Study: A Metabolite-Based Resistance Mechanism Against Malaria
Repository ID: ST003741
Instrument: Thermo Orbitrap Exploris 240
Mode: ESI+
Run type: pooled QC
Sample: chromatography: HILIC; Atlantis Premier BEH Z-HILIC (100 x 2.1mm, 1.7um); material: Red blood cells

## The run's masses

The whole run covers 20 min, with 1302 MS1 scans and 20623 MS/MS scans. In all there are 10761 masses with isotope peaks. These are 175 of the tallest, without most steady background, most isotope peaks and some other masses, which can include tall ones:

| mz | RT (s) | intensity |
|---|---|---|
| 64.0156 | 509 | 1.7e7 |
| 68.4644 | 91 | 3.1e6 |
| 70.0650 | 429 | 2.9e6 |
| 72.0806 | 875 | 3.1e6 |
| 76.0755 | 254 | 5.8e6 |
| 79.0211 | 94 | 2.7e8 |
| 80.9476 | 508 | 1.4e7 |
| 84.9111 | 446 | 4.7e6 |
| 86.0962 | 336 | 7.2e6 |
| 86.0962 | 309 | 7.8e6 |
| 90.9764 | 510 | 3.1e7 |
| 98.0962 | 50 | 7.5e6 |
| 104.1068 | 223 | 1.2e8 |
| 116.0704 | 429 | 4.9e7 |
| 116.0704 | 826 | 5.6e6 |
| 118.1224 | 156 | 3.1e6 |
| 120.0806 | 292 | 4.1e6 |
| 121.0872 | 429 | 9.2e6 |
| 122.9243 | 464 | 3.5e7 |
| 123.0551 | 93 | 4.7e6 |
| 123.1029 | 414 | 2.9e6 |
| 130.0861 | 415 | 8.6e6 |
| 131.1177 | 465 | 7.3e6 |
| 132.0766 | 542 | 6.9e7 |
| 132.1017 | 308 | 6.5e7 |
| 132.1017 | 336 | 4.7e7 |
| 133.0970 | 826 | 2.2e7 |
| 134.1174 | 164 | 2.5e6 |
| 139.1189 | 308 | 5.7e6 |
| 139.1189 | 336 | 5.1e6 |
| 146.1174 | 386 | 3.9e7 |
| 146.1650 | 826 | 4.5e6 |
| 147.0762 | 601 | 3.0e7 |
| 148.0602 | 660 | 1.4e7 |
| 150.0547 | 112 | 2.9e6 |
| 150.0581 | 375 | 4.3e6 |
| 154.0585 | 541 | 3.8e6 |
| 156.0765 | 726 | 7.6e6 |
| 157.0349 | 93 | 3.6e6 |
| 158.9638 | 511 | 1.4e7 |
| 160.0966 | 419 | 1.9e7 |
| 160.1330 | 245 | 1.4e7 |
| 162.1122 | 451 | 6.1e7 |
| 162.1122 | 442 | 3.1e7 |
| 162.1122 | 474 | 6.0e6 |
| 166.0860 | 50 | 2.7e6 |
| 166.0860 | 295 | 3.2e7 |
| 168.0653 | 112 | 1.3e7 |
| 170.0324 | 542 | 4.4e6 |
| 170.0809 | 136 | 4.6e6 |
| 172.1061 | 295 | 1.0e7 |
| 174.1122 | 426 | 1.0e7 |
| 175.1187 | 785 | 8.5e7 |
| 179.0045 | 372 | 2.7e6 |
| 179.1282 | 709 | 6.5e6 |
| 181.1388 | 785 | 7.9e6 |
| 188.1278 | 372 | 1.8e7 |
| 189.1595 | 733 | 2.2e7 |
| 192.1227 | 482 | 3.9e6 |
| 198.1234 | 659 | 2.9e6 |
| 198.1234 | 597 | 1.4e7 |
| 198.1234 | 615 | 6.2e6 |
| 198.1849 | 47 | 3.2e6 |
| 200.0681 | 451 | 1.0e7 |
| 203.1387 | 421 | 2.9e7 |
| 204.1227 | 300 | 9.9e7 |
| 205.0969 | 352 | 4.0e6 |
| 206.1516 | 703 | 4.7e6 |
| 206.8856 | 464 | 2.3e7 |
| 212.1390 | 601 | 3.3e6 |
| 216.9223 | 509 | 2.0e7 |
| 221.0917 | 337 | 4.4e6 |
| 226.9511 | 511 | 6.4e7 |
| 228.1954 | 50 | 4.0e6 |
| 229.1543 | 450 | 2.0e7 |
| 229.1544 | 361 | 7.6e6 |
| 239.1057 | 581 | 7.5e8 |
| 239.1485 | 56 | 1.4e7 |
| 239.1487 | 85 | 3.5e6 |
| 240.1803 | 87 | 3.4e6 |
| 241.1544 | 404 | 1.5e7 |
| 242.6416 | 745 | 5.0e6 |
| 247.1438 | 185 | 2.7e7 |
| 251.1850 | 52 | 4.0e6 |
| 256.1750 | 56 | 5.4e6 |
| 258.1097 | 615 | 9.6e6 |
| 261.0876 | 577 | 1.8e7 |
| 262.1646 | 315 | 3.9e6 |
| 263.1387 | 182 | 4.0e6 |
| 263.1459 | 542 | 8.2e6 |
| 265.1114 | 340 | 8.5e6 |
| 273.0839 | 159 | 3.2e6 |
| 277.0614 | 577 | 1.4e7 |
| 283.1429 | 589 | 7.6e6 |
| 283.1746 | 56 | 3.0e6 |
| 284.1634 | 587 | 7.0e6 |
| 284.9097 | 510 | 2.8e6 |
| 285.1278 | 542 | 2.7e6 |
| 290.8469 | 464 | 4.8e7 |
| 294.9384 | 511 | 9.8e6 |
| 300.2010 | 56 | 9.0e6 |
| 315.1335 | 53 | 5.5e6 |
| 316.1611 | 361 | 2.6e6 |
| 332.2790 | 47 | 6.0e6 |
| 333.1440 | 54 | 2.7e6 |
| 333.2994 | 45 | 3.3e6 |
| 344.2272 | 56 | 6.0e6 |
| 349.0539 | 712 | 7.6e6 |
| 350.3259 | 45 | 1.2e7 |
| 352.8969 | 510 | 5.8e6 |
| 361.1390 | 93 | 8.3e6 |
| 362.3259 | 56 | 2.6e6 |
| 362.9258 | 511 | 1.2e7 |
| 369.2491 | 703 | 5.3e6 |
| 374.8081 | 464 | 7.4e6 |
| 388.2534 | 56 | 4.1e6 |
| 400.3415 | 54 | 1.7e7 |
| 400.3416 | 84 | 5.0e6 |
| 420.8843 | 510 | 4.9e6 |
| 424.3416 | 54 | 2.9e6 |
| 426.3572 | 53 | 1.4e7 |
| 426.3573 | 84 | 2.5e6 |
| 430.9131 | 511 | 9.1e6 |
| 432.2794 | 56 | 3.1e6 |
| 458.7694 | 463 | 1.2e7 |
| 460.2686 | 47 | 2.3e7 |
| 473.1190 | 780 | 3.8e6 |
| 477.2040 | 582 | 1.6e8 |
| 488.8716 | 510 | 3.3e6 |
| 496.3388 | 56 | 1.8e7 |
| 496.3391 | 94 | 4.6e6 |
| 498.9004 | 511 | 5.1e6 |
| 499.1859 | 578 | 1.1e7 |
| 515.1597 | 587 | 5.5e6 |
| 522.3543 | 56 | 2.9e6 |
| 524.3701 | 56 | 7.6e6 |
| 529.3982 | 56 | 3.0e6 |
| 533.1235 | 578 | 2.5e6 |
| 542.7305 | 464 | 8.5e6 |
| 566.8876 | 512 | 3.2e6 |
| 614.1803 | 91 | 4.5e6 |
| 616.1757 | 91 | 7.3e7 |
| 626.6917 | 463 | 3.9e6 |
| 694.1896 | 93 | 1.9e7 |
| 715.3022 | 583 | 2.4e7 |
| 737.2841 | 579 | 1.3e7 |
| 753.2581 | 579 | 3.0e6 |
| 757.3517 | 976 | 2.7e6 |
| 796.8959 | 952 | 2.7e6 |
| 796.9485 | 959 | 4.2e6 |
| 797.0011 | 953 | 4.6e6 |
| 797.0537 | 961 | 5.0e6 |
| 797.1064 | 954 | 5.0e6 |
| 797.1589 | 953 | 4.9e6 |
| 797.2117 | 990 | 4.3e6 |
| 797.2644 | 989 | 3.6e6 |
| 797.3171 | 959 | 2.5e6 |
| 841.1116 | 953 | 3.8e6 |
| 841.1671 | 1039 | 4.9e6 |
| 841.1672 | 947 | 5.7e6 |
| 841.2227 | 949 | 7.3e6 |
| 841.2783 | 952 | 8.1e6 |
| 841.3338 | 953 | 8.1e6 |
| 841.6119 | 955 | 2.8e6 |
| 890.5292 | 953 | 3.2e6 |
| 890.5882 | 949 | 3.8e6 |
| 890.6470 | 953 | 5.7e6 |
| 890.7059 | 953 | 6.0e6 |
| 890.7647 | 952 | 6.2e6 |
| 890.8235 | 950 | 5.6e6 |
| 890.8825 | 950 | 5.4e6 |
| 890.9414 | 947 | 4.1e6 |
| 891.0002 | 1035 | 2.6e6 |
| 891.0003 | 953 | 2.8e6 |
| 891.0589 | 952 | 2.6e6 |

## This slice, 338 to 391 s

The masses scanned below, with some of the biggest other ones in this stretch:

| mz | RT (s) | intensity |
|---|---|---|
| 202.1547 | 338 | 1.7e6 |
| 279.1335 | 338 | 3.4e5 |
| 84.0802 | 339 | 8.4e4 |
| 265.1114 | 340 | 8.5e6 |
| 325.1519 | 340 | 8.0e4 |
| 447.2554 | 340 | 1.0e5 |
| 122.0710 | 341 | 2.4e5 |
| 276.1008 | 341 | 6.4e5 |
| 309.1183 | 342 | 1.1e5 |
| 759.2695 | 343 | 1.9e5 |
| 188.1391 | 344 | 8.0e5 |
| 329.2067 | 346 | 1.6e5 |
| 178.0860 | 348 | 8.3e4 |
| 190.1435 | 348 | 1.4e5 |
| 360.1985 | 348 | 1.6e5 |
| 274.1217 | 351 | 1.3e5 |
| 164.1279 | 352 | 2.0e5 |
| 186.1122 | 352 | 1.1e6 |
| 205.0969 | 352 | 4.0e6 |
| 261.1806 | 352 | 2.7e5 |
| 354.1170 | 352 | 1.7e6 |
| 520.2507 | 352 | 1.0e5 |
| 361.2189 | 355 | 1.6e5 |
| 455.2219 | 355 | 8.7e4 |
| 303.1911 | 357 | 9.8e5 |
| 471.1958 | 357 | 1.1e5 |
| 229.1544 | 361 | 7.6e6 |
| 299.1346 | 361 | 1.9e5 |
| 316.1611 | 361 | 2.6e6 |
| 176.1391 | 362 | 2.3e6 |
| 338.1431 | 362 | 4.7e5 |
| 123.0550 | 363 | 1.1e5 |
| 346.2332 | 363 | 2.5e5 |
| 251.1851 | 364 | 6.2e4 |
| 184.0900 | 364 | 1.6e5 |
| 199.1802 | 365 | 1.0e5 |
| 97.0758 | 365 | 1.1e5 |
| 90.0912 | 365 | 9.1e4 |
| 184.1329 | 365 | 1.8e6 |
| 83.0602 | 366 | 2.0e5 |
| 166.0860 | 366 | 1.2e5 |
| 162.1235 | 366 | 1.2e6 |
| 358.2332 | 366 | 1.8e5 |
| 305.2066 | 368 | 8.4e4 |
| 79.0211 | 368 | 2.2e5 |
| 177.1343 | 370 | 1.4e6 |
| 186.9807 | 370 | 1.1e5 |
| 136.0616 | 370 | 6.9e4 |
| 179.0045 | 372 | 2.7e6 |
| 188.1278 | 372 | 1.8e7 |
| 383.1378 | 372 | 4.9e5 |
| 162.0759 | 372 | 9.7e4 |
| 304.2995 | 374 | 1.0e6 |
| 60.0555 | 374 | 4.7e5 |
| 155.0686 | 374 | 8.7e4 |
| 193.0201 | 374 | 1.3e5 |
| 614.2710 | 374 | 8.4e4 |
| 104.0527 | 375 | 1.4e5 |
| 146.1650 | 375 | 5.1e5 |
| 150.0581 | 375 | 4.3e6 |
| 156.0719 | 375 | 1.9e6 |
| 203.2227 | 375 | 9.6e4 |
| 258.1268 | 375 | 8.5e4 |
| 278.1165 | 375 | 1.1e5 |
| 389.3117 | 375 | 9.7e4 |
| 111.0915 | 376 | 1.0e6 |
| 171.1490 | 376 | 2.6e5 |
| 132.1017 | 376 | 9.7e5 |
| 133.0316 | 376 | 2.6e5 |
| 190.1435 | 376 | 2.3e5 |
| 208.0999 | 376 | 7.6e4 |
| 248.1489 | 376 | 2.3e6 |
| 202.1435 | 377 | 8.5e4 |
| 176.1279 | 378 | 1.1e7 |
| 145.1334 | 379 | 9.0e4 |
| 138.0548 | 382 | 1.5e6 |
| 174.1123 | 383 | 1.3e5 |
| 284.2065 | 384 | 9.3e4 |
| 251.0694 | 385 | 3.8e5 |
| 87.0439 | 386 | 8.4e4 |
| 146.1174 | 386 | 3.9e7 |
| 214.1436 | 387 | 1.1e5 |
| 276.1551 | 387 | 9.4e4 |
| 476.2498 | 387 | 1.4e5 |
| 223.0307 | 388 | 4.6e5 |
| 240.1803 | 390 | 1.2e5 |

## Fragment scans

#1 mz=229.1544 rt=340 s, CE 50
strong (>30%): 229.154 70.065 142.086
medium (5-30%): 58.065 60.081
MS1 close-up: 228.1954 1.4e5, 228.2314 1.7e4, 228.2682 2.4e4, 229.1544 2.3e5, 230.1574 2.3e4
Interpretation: Ion C11H21N2O3+, likely [M+H]+ of C11H20N2O3; structure open.
Assigned peaks:
  58.065 C3H8N+
  60.081 C3H10N+
  70.065 C4H8N+
  142.086 C7H12NO2+ (loss of C4H9NO)
  229.154 C11H21N2O3+ precursor

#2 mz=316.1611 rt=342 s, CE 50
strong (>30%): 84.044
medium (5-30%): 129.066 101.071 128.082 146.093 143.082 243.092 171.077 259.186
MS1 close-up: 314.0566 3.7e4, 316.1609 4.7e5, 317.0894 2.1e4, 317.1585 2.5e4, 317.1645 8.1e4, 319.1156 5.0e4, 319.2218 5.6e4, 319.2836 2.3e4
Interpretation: Likely N2-Acetyl-glutaminyl-glutamamide, CC(=O)NC(CCC(N)=O)C(=O)NC(CCC(N)=O)C(N)=O or a close isomer (C12H21N5O5, [M+H]+).
Assigned peaks:
  84.044 C4H6NO+
  101.071 C4H9N2O+
  128.082 C5H10N3O+
  129.066 C5H9N2O2+
  143.082 C6H11N2O2+
  146.093 C5H12N3O2+
  171.077 C7H11N2O3+

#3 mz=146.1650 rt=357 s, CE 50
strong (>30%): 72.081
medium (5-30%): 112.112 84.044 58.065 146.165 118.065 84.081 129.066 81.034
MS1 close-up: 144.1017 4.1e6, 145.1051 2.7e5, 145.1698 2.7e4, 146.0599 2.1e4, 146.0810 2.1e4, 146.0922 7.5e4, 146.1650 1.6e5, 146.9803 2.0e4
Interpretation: Likely spermidine, NCCCCNCCCN or a close isomer (C7H19N3, [M+H]+).
Assigned peaks:
  58.065 C3H8N+ (loss of C4H12N2)
  72.081 C4H10N+ (loss of C3H10N2)
  146.165 C7H20N3+ precursor
Possible structures for C7H19N3 [M+H]+ (probability):
  spermidine, NCCCCNCCCN 45%
  none of these 55%

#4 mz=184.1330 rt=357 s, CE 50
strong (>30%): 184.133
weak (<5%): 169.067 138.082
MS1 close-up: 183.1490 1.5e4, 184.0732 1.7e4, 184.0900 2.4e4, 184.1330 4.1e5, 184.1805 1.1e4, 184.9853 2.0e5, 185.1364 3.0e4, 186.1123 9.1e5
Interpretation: Composition C10H18NO2+; not identified further. This scan alone may not settle the call.

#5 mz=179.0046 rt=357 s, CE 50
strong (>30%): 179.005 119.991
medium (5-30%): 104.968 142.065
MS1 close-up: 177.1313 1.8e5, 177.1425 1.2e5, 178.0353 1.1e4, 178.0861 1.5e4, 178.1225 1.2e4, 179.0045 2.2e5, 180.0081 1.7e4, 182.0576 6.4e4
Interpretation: Likely inorganic or metal-containing ion. This scan alone may not settle the call.

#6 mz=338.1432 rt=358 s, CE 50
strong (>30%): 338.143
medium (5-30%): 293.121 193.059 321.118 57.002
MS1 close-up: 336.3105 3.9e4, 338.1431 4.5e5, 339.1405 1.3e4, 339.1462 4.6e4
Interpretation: This mass peaks at the same time as that of scan 2, and the two masses fit one molecule, C12H21N5O5, as [M+H]+ there and [M+Na]+ here. The ion is then C12H21N5NaO5+.

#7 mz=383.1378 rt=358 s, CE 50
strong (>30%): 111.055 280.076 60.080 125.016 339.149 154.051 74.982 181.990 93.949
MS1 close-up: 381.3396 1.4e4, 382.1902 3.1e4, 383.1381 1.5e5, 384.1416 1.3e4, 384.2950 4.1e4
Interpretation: Tentative composition C16H23N4O5S+. This scan alone may not settle the call.
Assigned peaks:
  60.080 C3H10N+
  111.055 C5H7N2O+
  125.016 C5H5N2S+
  181.990 C7H4NO3S+
  280.076 C14H16O4S+•
  339.149 C15H23N4O3S+ (loss of CO2)

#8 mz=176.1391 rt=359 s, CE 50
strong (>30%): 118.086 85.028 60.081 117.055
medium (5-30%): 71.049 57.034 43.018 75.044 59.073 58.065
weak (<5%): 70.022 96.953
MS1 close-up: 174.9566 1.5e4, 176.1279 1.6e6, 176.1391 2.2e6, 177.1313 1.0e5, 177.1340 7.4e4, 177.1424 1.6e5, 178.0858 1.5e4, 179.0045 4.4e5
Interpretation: Tentative composition C7H18N3O2+.
Assigned peaks:
  43.018 C2H3O+
  57.034 C3H5O+
  58.065 C3H8N+
  60.081 C3H10N+
  71.049 C4H7O+
  75.044 C3H7O2+
  85.028 C4H5O2+
  118.086 C5H12NO2+ (loss of C2H6N2)
Possible structures for C7H18N3O2 [M]+ (probability):
  C[N+](C)(C)CC(O)CC(=O)NN (in silico) 14%
  none of these 86%

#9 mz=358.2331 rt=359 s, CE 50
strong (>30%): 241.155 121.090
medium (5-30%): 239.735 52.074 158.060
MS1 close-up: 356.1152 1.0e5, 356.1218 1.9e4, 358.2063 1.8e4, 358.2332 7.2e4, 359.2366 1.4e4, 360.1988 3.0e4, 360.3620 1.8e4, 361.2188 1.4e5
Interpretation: Tentative composition C17H32N3O5+.
Assigned peaks:
  158.060 C10H8NO+
  241.155 C12H21N2O3+

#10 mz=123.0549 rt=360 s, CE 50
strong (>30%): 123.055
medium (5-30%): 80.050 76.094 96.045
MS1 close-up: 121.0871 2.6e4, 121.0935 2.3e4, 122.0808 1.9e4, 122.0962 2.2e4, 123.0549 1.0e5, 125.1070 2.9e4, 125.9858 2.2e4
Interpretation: Ion C6H7N2O+, likely [M+H]+ of C6H6N2O; structure open.
Assigned peaks:
  80.050 C5H6N+ (loss of HNCO)
  96.045 C5H6NO+ (loss of HCN)
  123.055 C6H7N2O+ precursor
Possible structures for C6H6N2O [M+H]+ (probability):
  Nicotinamide, NC(=O)c1cccnc1 49%
  Isonicotinamide, NC(=O)c1ccncc1 15%
  none of these 36%

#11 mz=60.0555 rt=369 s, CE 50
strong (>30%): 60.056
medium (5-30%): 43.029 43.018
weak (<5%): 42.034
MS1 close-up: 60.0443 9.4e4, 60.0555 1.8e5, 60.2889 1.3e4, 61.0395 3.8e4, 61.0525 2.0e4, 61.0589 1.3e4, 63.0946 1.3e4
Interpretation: Likely Guanidine, N=C(N)N (CH5N3, [M+H]+).
Possible structures for CH5N3 [M+H]+ (probability):
  Guanidine, N=C(N)N 79%
  none of these 21%

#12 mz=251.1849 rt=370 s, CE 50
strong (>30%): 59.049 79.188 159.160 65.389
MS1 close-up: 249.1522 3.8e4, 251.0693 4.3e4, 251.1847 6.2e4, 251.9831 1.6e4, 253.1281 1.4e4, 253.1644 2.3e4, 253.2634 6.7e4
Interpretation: Tentative composition C12H27O5+. This scan alone may not settle the call.

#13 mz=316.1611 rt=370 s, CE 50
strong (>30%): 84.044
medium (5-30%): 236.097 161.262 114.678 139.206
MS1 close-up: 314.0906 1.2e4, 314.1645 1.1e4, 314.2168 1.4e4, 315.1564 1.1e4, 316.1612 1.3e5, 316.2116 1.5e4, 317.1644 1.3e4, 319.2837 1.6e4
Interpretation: Tentative composition C12H22N5O5+. This scan alone may not settle the call.

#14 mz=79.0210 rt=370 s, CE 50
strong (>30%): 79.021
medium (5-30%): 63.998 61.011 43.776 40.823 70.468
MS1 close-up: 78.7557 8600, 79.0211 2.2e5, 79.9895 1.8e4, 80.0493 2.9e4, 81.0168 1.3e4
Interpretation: Best structure, with high confidence: Dimethyl sulfoxide, C[S+](C)[O-] (C2H6OS, [M+H]+).
Assigned peaks:
  61.011 C2H5S+ (loss of H2O)
  79.021 C2H7OS+ precursor
Possible structures for C2H6OS [M+H]+ (probability):
  Dimethyl sulfoxide, C[S+](C)[O-] 90%
  none of these 10%

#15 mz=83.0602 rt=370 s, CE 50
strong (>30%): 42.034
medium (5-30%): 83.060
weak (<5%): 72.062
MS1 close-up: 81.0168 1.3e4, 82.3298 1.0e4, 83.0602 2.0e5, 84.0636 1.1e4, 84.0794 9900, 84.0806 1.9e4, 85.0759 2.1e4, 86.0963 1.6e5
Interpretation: Composition C4H7N2+; not identified further. This scan alone may not settle the call.
Assigned peaks:
  42.034 C2H4N+ (loss of C2H3N)
  83.060 C4H7N2+ precursor

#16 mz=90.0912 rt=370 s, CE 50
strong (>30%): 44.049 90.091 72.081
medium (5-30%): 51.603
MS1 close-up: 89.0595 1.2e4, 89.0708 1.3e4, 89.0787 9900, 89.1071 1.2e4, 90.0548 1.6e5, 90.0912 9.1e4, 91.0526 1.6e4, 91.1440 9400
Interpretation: Ion C4H12NO+, likely [M+H]+ of C4H11NO; structure open. The spectrum may be mixed.
Assigned peaks:
  44.049 C2H6N+ (loss of C2H6O)
  72.081 C4H10N+ (loss of H2O)
  90.091 C4H12NO+ precursor
Possible structures for C4H11NO [M+H]+ (probability):
  2-(ethylamino)ethanol, CCNCCO 27%
  Dimethylethanolamine, CN(C)CCO 25%
  3-(methylamino)propan-1-ol, CNCCCO 5%
  none of these 43%

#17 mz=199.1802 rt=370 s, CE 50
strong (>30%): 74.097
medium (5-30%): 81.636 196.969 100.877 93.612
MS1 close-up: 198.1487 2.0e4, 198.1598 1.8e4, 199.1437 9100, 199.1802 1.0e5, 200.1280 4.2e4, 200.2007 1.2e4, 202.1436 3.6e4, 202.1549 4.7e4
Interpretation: Ion C11H23N2O+, likely [M+H]+ of C11H22N2O; structure open. Some main peaks are unassigned, so the spectrum may be mixed.

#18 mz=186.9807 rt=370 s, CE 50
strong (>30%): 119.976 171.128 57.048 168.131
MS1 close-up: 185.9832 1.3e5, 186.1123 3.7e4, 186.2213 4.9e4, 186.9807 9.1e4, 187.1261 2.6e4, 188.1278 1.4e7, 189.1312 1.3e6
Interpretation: Likely inorganic or metal-containing ion. This scan alone may not settle the call.

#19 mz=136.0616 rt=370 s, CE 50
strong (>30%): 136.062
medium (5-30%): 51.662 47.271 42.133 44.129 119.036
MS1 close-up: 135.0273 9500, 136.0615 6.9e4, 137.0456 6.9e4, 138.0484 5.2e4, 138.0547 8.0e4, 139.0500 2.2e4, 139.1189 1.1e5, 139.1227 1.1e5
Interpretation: Composition C5H6N5+; not identified further. This scan alone may not settle the call.

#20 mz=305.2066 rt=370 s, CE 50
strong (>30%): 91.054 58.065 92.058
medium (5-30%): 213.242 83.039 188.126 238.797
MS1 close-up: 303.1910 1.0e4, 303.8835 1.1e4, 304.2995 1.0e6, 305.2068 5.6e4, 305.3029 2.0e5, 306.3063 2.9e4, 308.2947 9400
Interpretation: Candidate ion formulas, none certain: C14H29N2O5+ 0.39. Low-mass fragments fit 91.054 C7H7+, 58.065 C3H8N+. Commonly read as 91.054 (benzyl or tropylium), though other structures fit. The spectrum may be mixed.

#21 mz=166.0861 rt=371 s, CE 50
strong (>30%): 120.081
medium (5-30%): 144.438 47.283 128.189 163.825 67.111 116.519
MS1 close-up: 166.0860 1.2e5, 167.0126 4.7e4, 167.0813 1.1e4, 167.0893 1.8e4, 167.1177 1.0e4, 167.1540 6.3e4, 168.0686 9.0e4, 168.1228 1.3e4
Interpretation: Ion C9H12NO2+, likely [M+H]+ of C9H11NO2; structure open. This scan alone may not settle the call.
Assigned peaks:
  120.081 C8H10N+ (loss of CH2O2)
Possible structures for C9H11NO2 [M+H]+ (probability):
  Phenylalanine, NC(Cc1ccccc1)C(=O)O 33%
  none of these 67%

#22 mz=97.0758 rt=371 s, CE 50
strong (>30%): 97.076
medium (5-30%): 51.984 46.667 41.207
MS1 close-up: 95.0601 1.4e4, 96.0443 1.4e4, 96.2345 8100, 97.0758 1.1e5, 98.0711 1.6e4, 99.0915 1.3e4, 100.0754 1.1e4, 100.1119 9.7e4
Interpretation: Tentative composition C5H9N2+. This scan alone may not settle the call.

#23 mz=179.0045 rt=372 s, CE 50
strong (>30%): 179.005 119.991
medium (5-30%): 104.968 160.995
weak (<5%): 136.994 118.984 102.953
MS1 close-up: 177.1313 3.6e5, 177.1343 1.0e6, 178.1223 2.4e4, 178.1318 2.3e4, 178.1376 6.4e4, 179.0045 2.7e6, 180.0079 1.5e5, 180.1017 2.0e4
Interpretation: Likely inorganic or metal-containing ion. This scan alone may not settle the call.

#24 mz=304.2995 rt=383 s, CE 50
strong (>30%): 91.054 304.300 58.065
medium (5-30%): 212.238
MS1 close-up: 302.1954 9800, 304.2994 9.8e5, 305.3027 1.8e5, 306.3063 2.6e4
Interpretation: Composition C21H38N+; not identified further.
Assigned peaks:
  58.065 C3H8N+
  91.054 C7H7+
  212.238 C14H30N+ (loss of C7H8)
  304.300 C21H38N+ precursor

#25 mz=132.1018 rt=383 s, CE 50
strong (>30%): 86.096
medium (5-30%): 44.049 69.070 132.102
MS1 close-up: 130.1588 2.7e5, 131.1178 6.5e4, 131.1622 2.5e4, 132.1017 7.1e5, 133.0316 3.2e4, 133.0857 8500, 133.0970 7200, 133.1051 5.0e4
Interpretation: Composition C6H14NO2+; not identified further.
Assigned peaks:
  44.049 C2H6N+ (loss of C4H8O2)
  69.070 C5H9+ (loss of CH5NO2)
  86.096 C5H12N+ (loss of CH2O2)
  132.102 C6H14NO2+ precursor

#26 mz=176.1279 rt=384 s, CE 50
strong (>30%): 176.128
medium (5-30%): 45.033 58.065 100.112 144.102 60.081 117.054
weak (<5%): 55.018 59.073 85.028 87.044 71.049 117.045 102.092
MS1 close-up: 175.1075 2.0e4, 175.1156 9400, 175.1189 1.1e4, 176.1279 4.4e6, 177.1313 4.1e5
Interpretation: Composition C8H18NO3+; not identified further.
Assigned peaks:
  45.033 C2H5O+
  55.018 C3H3O+
  58.065 C3H8N+
  60.081 C3H10N+
  71.049 C4H7O+
  85.028 C4H5O2+
  87.044 C4H7O2+ (loss of C4H11NO)
  100.112 C6H14N+ (loss of C2H4O3)
  117.054 C5H9O3+ (loss of C3H9N)
  144.102 C7H14NO2+ (loss of CH4O)
  176.128 C8H18NO3+ precursor

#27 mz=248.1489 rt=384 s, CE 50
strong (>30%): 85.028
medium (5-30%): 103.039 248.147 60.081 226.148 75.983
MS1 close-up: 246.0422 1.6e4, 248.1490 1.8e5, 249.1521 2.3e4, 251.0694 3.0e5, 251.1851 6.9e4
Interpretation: Lipid: CAR 4:0;O (C11H21NO5, [M+H]+).
Assigned peaks:
  60.081 C3H10N+
  85.028 C4H5O2+
  103.039 C4H7O3+
  248.147 C11H22NO5+ precursor

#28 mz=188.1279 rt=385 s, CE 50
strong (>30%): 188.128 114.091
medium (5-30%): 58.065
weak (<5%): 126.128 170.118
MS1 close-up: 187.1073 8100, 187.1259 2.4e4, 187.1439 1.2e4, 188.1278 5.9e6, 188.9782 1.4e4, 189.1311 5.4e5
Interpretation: Composition C9H18NO3+; not identified further.
Assigned peaks:
  58.065 C3H8N+
  114.091 C6H12NO+ (loss of C3H6O2)
  188.128 C9H18NO3+ precursor

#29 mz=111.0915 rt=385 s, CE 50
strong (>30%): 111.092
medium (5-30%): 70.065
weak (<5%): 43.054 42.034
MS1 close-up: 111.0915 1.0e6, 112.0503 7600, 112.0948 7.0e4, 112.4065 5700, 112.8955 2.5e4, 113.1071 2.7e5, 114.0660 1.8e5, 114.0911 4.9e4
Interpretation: Composition C6H11N2+; not identified further.
Assigned peaks:
  43.054 C3H7+ (loss of C3H4N2)
  70.065 C4H8N+ (loss of C2H3N)
  111.092 C6H11N2+ precursor

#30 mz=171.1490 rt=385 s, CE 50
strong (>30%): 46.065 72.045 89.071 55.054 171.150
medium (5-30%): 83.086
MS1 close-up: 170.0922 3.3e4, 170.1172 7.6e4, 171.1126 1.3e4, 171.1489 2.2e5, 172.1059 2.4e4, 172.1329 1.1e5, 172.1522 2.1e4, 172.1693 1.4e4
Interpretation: Best structure, with high confidence: 3-Cyclohexyl-1,1-dimethylurea, CN(C)C(=O)NC1CCCCC1 (C9H18N2O, [M+H]+).
Assigned peaks:
  46.065 C2H8N+
  55.054 C4H7+
  72.045 C3H6NO+ (loss of C6H13N)
  83.086 C6H11+ (loss of C3H8N2O)
  89.071 C3H9N2O+ (loss of C6H10)
  171.150 C9H19N2O+ precursor
Possible structures for C9H18N2O [M+H]+ (probability):
  3-Cyclohexyl-1,1-dimethylurea, CN(C)C(=O)NC1CCCCC1 92%
  none of these 8%

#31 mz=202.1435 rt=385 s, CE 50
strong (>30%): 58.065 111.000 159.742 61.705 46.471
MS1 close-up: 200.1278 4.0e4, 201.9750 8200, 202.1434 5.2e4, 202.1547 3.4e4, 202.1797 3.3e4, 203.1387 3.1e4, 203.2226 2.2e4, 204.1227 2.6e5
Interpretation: Composition C10H20NO3+; not identified further. This scan alone may not settle the call. Some main peaks are unassigned, so the spectrum may be mixed. The spectrum may be mixed.

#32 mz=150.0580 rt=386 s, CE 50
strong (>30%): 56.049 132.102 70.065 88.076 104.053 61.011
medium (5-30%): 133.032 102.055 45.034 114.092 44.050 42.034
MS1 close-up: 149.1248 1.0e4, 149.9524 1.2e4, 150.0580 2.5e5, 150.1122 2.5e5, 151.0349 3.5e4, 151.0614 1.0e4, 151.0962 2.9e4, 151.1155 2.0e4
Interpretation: Best structure, with high confidence: Methionine, CSCCC(N)C(=O)O (C5H11NO2S, [M+H]+).
Assigned peaks:
  42.034 C2H4N+
  44.050 C2H6N+
  45.034 C2H5O+
  56.049 C3H6N+ (loss of C2H6O2S)
  61.011 C2H5S+ (loss of C3H7NO2)
  70.065 C4H8N+ (loss of CH4O2S)
  88.076 C4H10NO+ (loss of CH2OS)
  102.055 C4H8NO2+ (loss of CH4S)
  104.053 C4H10NS+ (loss of CH2O2)
  133.032 C5H9O2S+ (loss of NH3)
Possible structures for C5H11NO2S [M+H]+ (probability):
  Methionine, CSCCC(N)C(=O)O 92%
  none of these 8%

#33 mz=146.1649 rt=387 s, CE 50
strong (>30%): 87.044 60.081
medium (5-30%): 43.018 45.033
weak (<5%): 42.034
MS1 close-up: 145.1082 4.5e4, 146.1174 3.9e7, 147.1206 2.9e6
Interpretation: Composition C7H20N3+; not identified further. The spectrum may be mixed.

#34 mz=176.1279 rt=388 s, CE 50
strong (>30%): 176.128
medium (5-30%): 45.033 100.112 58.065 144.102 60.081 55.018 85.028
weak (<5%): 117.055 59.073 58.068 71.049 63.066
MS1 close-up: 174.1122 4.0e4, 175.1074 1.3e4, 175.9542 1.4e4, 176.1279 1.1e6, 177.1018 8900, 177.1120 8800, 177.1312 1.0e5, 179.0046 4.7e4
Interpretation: Composition C8H18NO3+; not identified further.
Assigned peaks:
  45.033 C2H5O+
  55.018 C3H3O+
  58.065 C3H8N+
  60.081 C3H10N+
  71.049 C4H7O+
  85.028 C4H5O2+
  100.112 C6H14N+ (loss of C2H4O3)
  117.055 C5H9O3+ (loss of C3H9N)
  144.102 C7H14NO2+ (loss of CH4O)
  176.128 C8H18NO3+ precursor

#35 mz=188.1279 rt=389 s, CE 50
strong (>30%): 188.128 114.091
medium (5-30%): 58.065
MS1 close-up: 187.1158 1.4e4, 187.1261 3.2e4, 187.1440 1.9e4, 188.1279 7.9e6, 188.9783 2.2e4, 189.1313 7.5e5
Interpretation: Composition C9H18NO3+; not identified further.
Assigned peaks:
  58.065 C3H8N+
  114.091 C6H12NO+ (loss of C3H6O2)
  188.128 C9H18NO3+ precursor

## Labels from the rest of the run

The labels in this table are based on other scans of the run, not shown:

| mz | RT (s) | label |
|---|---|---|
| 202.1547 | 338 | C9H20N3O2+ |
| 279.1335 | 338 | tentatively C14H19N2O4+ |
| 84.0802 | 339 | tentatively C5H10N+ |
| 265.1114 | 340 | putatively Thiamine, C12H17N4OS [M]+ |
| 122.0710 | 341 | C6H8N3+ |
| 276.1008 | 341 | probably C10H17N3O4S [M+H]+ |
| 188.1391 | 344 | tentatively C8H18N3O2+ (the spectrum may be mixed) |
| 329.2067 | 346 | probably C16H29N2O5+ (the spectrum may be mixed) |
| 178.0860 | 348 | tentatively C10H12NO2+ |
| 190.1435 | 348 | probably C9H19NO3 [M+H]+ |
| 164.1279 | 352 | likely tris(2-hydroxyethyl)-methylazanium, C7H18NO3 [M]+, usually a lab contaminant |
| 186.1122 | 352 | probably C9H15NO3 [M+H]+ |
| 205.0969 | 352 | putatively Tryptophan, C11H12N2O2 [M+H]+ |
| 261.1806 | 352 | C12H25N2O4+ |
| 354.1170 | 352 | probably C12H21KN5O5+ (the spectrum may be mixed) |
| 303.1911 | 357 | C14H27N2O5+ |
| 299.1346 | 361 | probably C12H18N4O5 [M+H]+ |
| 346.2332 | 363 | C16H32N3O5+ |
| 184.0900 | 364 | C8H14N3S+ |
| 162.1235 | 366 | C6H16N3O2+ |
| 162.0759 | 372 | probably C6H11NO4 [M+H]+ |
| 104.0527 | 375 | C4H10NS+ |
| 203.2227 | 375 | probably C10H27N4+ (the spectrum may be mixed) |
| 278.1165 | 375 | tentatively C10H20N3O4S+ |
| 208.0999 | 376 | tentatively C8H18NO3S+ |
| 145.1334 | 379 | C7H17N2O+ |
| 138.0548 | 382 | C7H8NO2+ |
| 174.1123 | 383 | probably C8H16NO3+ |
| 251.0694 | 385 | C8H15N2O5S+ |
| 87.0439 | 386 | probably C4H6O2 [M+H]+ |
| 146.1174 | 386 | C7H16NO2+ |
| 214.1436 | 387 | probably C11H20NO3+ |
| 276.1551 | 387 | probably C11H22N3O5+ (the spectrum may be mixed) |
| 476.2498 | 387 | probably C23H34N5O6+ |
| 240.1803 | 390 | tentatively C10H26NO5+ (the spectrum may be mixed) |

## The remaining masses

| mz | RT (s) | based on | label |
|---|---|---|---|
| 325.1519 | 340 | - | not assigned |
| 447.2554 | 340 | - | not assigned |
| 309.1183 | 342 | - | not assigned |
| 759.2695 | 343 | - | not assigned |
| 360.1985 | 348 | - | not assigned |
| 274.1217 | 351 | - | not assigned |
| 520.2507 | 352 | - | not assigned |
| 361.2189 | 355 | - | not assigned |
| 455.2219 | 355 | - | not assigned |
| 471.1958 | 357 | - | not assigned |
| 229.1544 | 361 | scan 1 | probably C11H20N2O3 [M+H]+ |
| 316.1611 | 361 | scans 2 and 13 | likely N2-Acetyl-glutaminyl-glutamamide or an isomer, C12H21N5O5 [M+H]+ |
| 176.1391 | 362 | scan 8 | tentatively C7H18N3O2+ |
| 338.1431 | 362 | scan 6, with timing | probably [M+Na]+ of the molecule that gives 316.1611 (likely N2-Acetyl-glutaminyl-glutamamide or an isomer) |
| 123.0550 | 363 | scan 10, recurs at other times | probably C6H6N2O [M+H]+ (perhaps background, or a peak's tail) |
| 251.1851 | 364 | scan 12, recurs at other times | tentatively C12H27O5+ (perhaps background, or a peak's tail) |
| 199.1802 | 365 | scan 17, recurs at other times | probably C11H22N2O [M+H]+ (the spectrum may be mixed) (perhaps background, or a peak's tail) |
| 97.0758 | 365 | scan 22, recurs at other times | tentatively C5H9N2+ (perhaps background, or a peak's tail) |
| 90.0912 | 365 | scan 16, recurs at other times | probably C4H11NO [M+H]+ (the spectrum may be mixed) (perhaps background, or a peak's tail) |
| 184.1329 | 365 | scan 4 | probably C10H18NO2+ |
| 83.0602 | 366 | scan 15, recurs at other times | probably C4H7N2+ (perhaps background, or a peak's tail) |
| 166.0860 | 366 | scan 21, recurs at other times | probably C9H11NO2 [M+H]+ (perhaps background, or a peak's tail) |
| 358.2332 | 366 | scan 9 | tentatively C17H32N3O5+ |
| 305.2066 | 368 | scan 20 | not assigned |
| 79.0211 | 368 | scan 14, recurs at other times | Dimethyl sulfoxide, C2H6OS [M+H]+, usually a lab contaminant (perhaps background, or a peak's tail) |
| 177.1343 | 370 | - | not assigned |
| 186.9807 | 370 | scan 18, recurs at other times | probably an inorganic or metal-containing ion (perhaps background, or a peak's tail) |
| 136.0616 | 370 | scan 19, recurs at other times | probably C5H6N5+ (perhaps background, or a peak's tail) |
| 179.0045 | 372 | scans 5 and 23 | probably an inorganic or metal-containing ion |
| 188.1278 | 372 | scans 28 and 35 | C9H18NO3+ |
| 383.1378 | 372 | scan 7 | tentatively C16H23N4O5S+ |
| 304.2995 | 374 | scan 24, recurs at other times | C21H38N+ (perhaps background, or a peak's tail) |
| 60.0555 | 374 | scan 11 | likely Guanidine, CH5N3 [M+H]+ |
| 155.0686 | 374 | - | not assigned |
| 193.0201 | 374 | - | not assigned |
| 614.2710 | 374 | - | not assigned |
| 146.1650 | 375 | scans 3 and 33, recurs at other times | likely spermidine or an isomer, C7H19N3 [M+H]+ (perhaps background, or a peak's tail) |
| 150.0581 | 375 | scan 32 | Methionine, C5H11NO2S [M+H]+ |
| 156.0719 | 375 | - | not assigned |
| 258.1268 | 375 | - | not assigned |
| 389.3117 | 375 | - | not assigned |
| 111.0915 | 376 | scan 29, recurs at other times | C6H11N2+ (perhaps background, or a peak's tail) |
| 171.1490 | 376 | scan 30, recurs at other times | 3-Cyclohexyl-1,1-dimethylurea, C9H18N2O [M+H]+ (perhaps background, or a peak's tail) |
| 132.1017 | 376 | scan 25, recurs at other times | C6H14NO2+ (perhaps background, or a peak's tail) |
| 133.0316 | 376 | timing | probably [M+H-NH3]+ of the molecule that gives 150.0581 (Methionine) |
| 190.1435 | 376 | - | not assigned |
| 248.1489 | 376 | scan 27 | CAR 4:0;O, C11H21NO5 [M+H]+ |
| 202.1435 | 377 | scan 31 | probably C10H20NO3+ (the spectrum may be mixed) |
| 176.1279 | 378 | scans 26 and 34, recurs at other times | C8H18NO3+ (perhaps background, or a peak's tail) |
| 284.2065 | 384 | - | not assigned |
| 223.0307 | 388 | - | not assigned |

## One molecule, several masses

- At 361 s, 2 masses probably come from one molecule, likely N2-Acetyl-glutaminyl-glutamamide or an isomer (C12H21N5O5): 316.1611 [M+H]+ and 338.1431 [M+Na]+.
- At 375 s, 2 masses probably come from one molecule, Methionine (C5H11NO2S): 150.0581 [M+H]+ and 133.0316 [M+H-NH3]+.